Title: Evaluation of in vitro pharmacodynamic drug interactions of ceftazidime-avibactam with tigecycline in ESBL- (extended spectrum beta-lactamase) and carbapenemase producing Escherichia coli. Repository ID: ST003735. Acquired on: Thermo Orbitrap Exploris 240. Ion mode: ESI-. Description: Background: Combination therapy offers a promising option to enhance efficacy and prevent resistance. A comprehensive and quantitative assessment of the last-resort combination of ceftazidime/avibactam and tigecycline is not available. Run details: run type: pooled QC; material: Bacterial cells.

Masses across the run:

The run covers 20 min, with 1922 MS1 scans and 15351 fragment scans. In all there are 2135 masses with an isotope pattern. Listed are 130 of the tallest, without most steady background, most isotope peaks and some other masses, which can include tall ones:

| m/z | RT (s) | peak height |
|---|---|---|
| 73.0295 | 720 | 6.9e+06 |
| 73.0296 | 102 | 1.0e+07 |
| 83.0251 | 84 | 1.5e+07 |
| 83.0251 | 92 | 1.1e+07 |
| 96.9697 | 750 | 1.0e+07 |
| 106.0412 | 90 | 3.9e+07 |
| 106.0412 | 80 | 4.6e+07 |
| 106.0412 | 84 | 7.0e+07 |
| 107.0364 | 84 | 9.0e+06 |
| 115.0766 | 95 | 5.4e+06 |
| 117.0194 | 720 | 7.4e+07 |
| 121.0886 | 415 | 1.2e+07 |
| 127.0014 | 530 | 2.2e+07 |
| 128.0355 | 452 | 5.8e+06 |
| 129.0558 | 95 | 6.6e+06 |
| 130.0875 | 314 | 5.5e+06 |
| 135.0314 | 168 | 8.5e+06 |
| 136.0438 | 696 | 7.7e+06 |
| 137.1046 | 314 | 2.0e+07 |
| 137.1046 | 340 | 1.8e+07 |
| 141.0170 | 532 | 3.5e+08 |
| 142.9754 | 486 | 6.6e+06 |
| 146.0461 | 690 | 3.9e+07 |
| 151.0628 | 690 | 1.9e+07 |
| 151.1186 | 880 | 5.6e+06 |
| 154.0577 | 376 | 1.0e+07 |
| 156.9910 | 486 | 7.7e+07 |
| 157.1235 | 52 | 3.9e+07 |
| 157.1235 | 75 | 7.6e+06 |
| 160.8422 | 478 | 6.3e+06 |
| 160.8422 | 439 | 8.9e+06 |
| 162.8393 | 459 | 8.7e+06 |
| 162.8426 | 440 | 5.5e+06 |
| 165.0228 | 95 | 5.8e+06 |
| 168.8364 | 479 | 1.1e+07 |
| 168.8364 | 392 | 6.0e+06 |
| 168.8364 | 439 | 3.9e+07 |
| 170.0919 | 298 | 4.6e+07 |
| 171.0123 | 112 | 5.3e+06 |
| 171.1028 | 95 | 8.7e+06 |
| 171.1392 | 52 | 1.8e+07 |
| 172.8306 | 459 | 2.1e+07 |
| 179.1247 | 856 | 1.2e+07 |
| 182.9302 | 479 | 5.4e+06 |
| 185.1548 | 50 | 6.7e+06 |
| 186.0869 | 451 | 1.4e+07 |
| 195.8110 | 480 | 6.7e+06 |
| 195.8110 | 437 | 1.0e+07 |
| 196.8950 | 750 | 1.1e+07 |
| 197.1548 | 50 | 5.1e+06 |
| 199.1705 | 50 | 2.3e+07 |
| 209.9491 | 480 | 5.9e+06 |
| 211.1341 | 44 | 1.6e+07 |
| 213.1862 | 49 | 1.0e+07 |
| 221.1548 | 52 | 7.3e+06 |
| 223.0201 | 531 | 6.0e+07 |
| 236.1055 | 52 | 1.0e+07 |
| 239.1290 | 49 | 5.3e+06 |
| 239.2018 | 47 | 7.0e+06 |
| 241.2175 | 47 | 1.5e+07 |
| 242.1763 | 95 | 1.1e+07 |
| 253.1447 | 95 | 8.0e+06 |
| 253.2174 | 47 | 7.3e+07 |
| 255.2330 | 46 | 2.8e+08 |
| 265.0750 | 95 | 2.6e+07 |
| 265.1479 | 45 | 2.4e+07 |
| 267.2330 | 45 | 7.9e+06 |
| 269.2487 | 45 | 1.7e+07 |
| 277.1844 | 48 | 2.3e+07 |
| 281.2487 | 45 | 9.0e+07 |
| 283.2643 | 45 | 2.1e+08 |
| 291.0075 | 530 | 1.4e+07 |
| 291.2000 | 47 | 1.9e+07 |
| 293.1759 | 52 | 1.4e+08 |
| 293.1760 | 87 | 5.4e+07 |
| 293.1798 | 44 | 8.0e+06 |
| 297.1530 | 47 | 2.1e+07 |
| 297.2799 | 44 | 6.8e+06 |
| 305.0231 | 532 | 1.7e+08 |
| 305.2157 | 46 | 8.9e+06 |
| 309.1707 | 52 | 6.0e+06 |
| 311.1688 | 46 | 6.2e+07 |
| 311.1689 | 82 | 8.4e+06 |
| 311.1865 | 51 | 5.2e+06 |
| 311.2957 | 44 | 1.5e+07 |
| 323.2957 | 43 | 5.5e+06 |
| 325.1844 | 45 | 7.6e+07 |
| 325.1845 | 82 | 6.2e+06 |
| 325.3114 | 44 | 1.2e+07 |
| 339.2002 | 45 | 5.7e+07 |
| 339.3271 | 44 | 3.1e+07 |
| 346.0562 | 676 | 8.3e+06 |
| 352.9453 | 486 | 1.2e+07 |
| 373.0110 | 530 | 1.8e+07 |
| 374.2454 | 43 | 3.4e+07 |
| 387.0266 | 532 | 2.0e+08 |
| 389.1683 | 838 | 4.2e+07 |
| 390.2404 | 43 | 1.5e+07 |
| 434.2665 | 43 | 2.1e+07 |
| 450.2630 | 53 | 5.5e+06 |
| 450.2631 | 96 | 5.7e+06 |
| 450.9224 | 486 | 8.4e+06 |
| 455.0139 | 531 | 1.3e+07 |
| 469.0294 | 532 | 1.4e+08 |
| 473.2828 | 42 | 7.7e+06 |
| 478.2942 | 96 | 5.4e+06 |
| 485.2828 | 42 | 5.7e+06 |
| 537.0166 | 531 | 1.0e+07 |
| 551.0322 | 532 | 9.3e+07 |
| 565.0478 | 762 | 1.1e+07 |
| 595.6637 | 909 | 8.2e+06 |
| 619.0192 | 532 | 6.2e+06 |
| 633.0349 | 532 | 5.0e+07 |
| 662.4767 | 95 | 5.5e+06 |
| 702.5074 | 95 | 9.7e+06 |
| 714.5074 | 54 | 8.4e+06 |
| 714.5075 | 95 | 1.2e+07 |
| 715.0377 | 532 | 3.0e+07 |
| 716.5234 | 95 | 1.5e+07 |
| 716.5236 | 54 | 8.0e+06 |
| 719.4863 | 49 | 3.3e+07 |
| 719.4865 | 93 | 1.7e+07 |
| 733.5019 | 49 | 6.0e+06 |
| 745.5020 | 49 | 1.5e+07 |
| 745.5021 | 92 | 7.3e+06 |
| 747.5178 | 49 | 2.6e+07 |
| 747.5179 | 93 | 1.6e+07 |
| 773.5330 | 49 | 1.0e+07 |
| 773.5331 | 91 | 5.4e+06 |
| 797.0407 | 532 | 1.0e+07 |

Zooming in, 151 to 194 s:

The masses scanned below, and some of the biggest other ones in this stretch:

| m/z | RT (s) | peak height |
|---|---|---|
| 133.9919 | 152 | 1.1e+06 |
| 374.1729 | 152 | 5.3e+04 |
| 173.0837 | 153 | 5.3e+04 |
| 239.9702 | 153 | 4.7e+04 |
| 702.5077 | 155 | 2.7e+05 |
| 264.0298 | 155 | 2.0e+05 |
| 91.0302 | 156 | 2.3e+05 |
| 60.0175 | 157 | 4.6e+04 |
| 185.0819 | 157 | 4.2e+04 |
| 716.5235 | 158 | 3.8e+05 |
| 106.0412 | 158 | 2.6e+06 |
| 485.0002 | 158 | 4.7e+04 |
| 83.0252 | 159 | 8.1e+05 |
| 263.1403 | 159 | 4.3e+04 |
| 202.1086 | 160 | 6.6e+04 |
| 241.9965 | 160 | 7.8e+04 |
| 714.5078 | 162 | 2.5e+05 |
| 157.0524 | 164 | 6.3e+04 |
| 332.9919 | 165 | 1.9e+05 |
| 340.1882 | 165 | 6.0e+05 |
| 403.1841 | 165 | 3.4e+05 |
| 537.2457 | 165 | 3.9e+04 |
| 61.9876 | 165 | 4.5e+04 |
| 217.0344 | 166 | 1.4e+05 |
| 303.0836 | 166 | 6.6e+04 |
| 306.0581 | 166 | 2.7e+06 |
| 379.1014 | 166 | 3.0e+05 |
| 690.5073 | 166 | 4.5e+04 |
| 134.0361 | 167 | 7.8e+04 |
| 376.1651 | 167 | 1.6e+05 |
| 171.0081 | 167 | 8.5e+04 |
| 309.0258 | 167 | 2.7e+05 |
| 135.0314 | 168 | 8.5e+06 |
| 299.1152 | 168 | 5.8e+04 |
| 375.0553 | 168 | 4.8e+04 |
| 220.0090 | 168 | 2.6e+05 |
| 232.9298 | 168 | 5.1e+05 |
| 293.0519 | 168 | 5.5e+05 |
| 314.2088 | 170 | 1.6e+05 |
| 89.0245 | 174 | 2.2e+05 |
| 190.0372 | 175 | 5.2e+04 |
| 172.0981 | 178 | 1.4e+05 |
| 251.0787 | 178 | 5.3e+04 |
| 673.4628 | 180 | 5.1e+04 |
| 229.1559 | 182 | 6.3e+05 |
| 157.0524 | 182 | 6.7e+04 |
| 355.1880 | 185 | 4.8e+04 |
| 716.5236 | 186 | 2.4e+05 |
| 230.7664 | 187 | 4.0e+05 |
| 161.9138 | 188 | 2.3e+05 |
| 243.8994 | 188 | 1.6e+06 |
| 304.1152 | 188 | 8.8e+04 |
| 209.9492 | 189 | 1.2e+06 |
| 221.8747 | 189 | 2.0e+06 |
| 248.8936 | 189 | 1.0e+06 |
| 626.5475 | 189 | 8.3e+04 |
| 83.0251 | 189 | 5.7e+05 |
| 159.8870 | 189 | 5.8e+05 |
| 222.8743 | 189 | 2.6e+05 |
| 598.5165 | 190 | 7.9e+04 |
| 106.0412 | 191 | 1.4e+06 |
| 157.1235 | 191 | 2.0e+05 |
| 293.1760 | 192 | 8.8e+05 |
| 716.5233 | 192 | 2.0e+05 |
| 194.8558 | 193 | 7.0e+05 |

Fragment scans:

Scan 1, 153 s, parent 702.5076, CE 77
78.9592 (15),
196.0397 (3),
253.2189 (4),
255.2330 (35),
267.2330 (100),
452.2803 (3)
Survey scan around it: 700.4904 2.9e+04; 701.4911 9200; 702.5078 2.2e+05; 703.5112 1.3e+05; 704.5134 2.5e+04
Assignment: [M-H]- of PE 16:0_17:1, C38H74NO8P (rule-based lipid annotation).
Annotated peaks:
- 78.9592: O3P-
- 255.2330: C16H31O2-
- 267.2330: C17H31O2-

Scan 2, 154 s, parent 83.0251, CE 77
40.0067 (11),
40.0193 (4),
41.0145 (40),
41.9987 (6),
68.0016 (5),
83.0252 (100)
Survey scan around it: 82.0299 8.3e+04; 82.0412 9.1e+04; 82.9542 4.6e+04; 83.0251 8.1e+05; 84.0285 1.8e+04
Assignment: Ion formula C3H3N2O-; adduct and structure open. Estimated probability 1.00.
Annotated peaks:
- 40.0193: C2H2N-
- 41.9987: CNO-
- 68.0016: C2N2O-•
- 83.0252: C3H3N2O- precursor

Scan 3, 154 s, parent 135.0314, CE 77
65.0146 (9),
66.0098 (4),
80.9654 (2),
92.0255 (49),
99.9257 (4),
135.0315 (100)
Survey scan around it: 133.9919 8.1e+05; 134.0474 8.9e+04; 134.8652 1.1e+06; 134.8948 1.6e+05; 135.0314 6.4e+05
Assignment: Ion formula C5H3N4O-; adduct and structure open. Estimated probability 1.00. Likely class: Imidazopyrimidines.
Annotated peaks:
- 65.0146: C3HN2-
- 92.0255: C4H2N3-
- 135.0315: C5H3N4O- precursor

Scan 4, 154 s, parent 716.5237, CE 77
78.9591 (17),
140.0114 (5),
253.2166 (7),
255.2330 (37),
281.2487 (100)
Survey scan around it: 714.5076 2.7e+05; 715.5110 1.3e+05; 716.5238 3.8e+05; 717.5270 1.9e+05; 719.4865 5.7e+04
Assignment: PE 16:0_18:1, C39H76NO8P, [M-H]-; phosphatidylethanolamine by its class-specific fragments.
Annotated peaks:
- 78.9591: O3P-
- 140.0114: C2H7NO4P-
- 253.2166: C16H29O2-
- 255.2330: C16H31O2-
- 281.2487: C18H33O2-

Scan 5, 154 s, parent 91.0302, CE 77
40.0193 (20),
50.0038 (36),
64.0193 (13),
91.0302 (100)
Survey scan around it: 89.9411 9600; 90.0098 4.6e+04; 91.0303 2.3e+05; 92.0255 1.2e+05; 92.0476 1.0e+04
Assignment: Ion formula C5H3N2-; adduct and structure open. Estimated probability 1.00.
Annotated peaks:
- 50.0038: C3N-
- 64.0193: C4H2N-
- 91.0302: C5H3N2- precursor

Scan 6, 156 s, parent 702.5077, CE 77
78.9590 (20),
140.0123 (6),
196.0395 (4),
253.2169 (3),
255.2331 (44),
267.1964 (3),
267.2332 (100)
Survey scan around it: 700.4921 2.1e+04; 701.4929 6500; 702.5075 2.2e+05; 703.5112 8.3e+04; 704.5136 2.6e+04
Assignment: The fragments point to phosphatidylethanolamine: PE 16:0_17:1, C38H74NO8P, [M-H]-.
Annotated peaks:
- 78.9590: O3P-
- 140.0123: C2H7NO4P-
- 255.2331: C16H31O2-
- 267.2332: C17H31O2-

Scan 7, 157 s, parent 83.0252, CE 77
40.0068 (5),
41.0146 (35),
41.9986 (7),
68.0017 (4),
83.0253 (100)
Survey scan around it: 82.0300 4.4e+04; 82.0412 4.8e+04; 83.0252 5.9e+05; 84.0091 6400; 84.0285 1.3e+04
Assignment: C3H3N2O-; most likely C3H4N2O as [M-H]-. No structure assigned. Estimated probability 0.98.
Annotated peaks:
- 41.9986: CNO-
- 68.0017: C2N2O-•
- 83.0253: C3H3N2O- precursor
Chance of each structure for C3H4N2O [M-H]-:
- N-cyanoacetamide, CC(=O)NC#N, p=43%
- not listed, p=57%

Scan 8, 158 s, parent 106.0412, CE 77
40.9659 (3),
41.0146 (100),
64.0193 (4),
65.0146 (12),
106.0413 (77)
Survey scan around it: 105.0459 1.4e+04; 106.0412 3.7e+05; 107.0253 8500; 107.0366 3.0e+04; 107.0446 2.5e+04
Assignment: C5H4N3-; most likely C5H5N3 as [M-H]-. No structure assigned. Estimated probability 0.90.
Annotated peaks:
- 64.0193: C4H2N-
- 65.0146: C3HN2-
- 106.0413: C5H4N3- precursor
Chance of each structure for C5H5N3 [M-H]-:
- 5-ethynyl-1H-imidazol-2-amine, C#Cc1cnc(N)[nH]1, p=11%
- CC(CC#N)=NC#N (in silico), p=4%
- not listed, p=85%

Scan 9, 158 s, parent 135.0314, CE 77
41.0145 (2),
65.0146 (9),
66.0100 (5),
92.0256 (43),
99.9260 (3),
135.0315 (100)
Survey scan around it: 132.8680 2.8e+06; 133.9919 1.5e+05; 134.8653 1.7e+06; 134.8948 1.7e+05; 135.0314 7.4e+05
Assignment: Ion formula C5H3N4O-; adduct and structure open. Estimated probability 1.00. Likely class: Imidazopyrimidines.
Annotated peaks:
- 65.0146: C3HN2-
- 92.0256: C4H2N3-
- 135.0315: C5H3N4O- precursor

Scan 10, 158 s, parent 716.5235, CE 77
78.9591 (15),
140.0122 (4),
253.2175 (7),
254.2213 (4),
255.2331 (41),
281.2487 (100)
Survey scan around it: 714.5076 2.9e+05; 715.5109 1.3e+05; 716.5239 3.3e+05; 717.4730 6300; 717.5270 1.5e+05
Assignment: Lipid: PE 16:0_18:1 (C39H76NO8P, [M-H]-). Double-bond positions are not determined.
Annotated peaks:
- 78.9591: O3P-
- 253.2175: C16H29O2-
- 255.2331: C16H31O2-
- 281.2487: C18H33O2-

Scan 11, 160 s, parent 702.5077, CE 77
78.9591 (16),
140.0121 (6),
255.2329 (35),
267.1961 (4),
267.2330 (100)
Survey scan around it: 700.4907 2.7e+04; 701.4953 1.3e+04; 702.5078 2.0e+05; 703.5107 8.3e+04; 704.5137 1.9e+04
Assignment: PE 16:0_17:1, C38H74NO8P, [M-H]-; phosphatidylethanolamine by its class-specific fragments.
Annotated peaks:
- 78.9591: O3P-
- 140.0121: C2H7NO4P-
- 255.2329: C16H31O2-
- 267.1961: C16H27O3-
- 267.2330: C17H31O2-

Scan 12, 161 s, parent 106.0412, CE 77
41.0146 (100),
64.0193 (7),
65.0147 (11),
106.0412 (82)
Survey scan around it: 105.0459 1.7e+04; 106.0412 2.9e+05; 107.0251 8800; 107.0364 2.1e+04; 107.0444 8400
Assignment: C5H4N3-; most likely C5H5N3 as [M-H]-. No structure assigned. Estimated probability 0.90.
Annotated peaks:
- 64.0193: C4H2N-
- 65.0147: C3HN2-
- 106.0412: C5H4N3- precursor
Chance of each structure for C5H5N3 [M-H]-:
- 5-ethynyl-1H-imidazol-2-amine, C#Cc1cnc(N)[nH]1, p=11%
- CC(CC#N)=NC#N (in silico), p=4%
- not listed, p=85%

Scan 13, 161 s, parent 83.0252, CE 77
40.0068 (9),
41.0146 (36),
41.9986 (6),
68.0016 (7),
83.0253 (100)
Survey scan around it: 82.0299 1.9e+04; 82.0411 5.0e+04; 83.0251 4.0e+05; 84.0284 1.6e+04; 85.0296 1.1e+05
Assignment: C3H3N2O-; most likely C3H4N2O as [M-H]-. No structure assigned. Estimated probability 0.98.
Annotated peaks:
- 41.9986: CNO-
- 68.0016: C2N2O-•
- 83.0253: C3H3N2O- precursor
Chance of each structure for C3H4N2O [M-H]-:
- N-cyanoacetamide, CC(=O)NC#N, p=43%
- not listed, p=57%

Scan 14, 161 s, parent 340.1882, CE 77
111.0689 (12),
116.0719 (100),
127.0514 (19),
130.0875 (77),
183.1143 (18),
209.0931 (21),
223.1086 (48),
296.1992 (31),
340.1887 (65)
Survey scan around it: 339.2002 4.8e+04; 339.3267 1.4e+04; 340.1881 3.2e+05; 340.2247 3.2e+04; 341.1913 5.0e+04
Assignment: Ion formula C16H26N3O5-; adduct and structure open. Estimated probability 0.99.
Annotated peaks:
- 116.0719: C5H10NO2-
- 127.0514: C5H7N2O2-
- 130.0875: C6H12NO2-
- 183.1143: C9H15N2O2-
- 209.0931: C10H13N2O3-
- 223.1086: C11H15N2O3-
- 296.1992: C15H26N3O3-
- 340.1887: C16H26N3O5- precursor

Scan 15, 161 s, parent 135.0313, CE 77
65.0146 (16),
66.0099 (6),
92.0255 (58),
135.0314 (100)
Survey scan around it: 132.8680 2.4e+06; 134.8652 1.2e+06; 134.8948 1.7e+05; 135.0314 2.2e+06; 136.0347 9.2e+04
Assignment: Ion formula C5H3N4O-; adduct and structure open. Estimated probability 1.00. Likely class: Imidazopyrimidines.
Annotated peaks:
- 65.0146: C3HN2-
- 92.0255: C4H2N3-
- 135.0314: C5H3N4O- precursor

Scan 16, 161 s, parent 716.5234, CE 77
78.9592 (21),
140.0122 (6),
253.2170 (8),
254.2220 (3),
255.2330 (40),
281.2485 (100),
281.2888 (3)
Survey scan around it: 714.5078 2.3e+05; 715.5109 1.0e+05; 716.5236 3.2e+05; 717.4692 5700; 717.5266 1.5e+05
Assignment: phosphatidylethanolamine; PE 16:0_18:1; C39H76NO8P; [M-H]-.
Annotated peaks:
- 78.9592: O3P-
- 140.0122: C2H7NO4P-
- 253.2170: C16H29O2-
- 255.2330: C16H31O2-
- 281.2485: C18H33O2-

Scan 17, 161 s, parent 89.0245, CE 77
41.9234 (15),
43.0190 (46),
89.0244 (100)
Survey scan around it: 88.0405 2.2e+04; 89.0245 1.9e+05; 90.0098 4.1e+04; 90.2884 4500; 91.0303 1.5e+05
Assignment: Ion formula C3H5O3-; adduct and structure open. Estimated probability 1.00.
Annotated peaks:
- 43.0190: C2H3O-
- 89.0244: C3H5O3- precursor

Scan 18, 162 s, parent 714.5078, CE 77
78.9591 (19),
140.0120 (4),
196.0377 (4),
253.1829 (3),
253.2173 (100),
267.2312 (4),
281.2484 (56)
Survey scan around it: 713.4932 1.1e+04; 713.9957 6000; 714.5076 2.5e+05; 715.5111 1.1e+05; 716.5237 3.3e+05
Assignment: The fragments point to phosphatidylethanolamine: PE 16:1_18:1, C39H74NO8P, [M-H]-.
Annotated peaks:
- 78.9591: O3P-
- 140.0120: C2H7NO4P-
- 253.2173: C16H29O2-
- 281.2484: C18H33O2-

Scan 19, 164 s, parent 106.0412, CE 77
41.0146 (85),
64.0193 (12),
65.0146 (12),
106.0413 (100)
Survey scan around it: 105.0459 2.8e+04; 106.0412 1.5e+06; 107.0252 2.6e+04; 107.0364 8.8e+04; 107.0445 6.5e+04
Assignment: Ion formula C5H4N3-; adduct and structure open. Estimated probability 1.00.
Annotated peaks:
- 64.0193: C4H2N-
- 65.0146: C3HN2-
- 106.0413: C5H4N3- precursor

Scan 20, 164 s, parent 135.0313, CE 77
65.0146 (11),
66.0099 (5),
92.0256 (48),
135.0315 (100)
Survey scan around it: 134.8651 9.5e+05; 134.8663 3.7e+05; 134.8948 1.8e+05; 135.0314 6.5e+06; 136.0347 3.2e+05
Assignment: Ion formula C5H3N4O-; adduct and structure open. Estimated probability 1.00. Likely class: Imidazopyrimidines.
Annotated peaks:
- 65.0146: C3HN2-
- 92.0256: C4H2N3-
- 135.0315: C5H3N4O- precursor

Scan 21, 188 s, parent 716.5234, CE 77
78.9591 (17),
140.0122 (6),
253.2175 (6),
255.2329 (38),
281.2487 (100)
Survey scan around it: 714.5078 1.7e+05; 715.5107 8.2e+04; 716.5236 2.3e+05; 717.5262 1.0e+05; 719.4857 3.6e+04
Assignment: [M-H]- of PE 16:0_18:1, C39H76NO8P (rule-based lipid annotation). Chain lengths come from the fragments; sn-positions and double-bond positions are open.
Annotated peaks:
- 78.9591: O3P-
- 140.0122: C2H7NO4P-
- 253.2175: C16H29O2-
- 255.2329: C16H31O2-
- 281.2487: C18H33O2-

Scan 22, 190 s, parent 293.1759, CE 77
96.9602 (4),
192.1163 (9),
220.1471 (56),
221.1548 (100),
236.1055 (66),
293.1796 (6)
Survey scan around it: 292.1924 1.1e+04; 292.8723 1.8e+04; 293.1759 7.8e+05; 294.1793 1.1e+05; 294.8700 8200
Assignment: Formula only (level 4): ion C17H25O4-; adduct uncertain.
Annotated peaks:
- 220.1471: C14H20O2-•
- 221.1548: C14H21O2-
- 236.1055: C13H16O4-•

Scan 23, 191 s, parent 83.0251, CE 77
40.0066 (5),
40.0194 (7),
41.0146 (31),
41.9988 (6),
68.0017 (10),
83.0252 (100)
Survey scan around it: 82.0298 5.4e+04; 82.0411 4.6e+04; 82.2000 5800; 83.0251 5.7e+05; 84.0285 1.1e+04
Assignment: Ion formula C3H3N2O-; adduct and structure open. Estimated probability 1.00.
Annotated peaks:
- 40.0194: C2H2N-
- 41.9988: CNO-
- 68.0017: C2N2O-•
- 83.0252: C3H3N2O- precursor

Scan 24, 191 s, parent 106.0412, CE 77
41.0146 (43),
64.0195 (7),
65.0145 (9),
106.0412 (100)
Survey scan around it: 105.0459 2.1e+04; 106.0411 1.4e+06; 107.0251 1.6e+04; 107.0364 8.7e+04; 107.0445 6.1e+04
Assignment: C5H4N3-; most likely C5H5N3 as [M-H]-. No structure assigned. Estimated probability 0.90.
Annotated peaks:
- 64.0195: C4H2N-
- 65.0145: C3HN2-
- 106.0412: C5H4N3- precursor
Chance of each structure for C5H5N3 [M-H]-:
- 5-ethynyl-1H-imidazol-2-amine, C#Cc1cnc(N)[nH]1, p=11%
- CC(CC#N)=NC#N (in silico), p=4%
- not listed, p=85%

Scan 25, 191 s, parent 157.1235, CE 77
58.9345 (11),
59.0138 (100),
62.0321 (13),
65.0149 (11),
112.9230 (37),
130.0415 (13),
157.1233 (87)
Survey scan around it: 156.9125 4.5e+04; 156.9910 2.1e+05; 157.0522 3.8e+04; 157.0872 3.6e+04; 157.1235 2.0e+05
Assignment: C9H17O2-; most likely C9H18O2 as [M-H]-. No structure assigned. Estimated probability 0.97.
Annotated peaks:
- 59.0138: C2H3O2-
- 157.1233: C9H17O2- precursor
Chance of each structure for C9H18O2 [M-H]-:
- 3,5,5-trimethyl-hexanoic acid, CC(CC(=O)O)CC(C)(C)C, p=33%
- Heptyl acetate, CCCCCCCOC(C)=O, p=3%
- not listed, p=64%

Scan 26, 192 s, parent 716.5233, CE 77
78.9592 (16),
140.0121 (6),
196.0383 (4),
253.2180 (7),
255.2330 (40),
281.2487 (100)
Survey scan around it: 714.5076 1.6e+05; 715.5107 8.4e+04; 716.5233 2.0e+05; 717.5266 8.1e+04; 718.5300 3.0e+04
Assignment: phosphatidylethanolamine; PE 16:0_18:1; C39H76NO8P; [M-H]-.
Annotated peaks:
- 78.9592: O3P-
- 140.0121: C2H7NO4P-
- 253.2180: C16H29O2-
- 255.2330: C16H31O2-
- 281.2487: C18H33O2-

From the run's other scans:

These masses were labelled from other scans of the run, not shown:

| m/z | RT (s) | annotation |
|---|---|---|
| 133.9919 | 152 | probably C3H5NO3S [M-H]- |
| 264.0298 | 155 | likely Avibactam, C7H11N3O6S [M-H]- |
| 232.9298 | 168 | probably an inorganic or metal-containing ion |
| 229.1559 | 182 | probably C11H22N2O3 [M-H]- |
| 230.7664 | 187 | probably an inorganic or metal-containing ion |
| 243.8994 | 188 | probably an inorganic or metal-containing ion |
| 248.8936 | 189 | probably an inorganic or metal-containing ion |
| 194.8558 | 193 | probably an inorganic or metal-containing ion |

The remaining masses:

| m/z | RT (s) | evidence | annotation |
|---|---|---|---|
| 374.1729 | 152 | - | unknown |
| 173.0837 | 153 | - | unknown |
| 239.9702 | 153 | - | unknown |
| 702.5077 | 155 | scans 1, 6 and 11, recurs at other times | PE 16:0_17:1, C38H74NO8P [M-H]- (perhaps background, or a peak's tail) |
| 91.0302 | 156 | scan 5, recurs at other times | C5H3N2- (perhaps background, or a peak's tail) |
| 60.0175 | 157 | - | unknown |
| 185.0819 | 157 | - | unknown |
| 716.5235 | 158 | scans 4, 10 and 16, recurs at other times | PE 16:0_18:1, C39H76NO8P [M-H]- (perhaps background, or a peak's tail) |
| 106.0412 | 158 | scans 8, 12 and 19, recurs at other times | probably C5H5N3 [M-H]- (perhaps background, or a peak's tail) |
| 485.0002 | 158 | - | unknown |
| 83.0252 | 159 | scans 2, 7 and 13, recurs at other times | probably C3H4N2O [M-H]- (perhaps background, or a peak's tail) |
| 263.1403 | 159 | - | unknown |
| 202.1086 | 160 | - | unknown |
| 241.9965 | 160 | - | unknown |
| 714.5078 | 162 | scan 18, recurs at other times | PE 16:1_18:1, C39H74NO8P [M-H]- (perhaps background, or a peak's tail) |
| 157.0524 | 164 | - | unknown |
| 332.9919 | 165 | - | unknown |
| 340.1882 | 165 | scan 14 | C16H26N3O5-, which with 376.1651 and 403.1841 fits [M-H]- of C16H27N3O5 |
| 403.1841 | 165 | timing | probably [M+NO3]- of the molecule that gives 340.1882 (C16H27N3O5) |
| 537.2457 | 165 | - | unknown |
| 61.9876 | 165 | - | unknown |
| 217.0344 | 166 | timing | probably [M-H+CH3COONa]- of the molecule that gives 135.0314 (C5H4N4O) |
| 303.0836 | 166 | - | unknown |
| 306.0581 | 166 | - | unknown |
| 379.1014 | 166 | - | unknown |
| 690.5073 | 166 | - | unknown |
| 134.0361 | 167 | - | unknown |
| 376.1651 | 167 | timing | probably [M+Cl]- of the molecule that gives 340.1882 (C16H27N3O5) |
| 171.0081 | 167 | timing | probably [M+Cl]- of the molecule that gives 135.0314 (C5H4N4O) |
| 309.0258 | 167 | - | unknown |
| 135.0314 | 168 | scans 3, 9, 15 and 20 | C5H3N4O-, which with 171.0081, 217.0344 and 293.0519 fits [M-H]- of C5H4N4O |
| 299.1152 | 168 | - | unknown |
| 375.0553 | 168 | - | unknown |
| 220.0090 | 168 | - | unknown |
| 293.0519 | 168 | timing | probably [2M+Na-2H]- of the molecule that gives 135.0314 (C5H4N4O) |
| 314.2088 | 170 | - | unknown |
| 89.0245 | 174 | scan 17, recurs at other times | C3H5O3- (perhaps background, or a peak's tail) |
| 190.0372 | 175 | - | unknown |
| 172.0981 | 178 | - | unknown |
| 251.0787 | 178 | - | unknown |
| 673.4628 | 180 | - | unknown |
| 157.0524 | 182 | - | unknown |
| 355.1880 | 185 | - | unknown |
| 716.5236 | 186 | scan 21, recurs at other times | PE 16:0_18:1, C39H76NO8P [M-H]- (perhaps background, or a peak's tail) |
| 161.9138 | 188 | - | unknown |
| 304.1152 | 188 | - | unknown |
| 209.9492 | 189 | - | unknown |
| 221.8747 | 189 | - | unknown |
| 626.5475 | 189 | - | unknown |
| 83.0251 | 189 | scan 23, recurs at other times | C3H3N2O- (perhaps background, or a peak's tail) |
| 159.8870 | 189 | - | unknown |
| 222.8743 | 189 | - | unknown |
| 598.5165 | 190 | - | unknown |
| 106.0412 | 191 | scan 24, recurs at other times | probably C5H5N3 [M-H]- (perhaps background, or a peak's tail) |
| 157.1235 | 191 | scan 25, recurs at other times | probably C9H18O2 [M-H]- (perhaps background, or a peak's tail) |
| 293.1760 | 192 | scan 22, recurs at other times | C17H25O4- (perhaps background, or a peak's tail) |
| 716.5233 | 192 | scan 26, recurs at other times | PE 16:0_18:1, C39H76NO8P [M-H]- (perhaps background, or a peak's tail) |

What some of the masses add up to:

- At 165 s, 3 masses probably come from one molecule, C16H27N3O5: 340.1882 [M-H]-, 376.1651 [M+Cl]- and 403.1841 [M+NO3]-.
- At 168 s, 4 masses probably come from one molecule, C5H4N4O: 135.0314 [M-H]-, 171.0081 [M+Cl]-, 217.0344 [M-H+CH3COONa]- and 293.0519 [2M+Na-2H]-.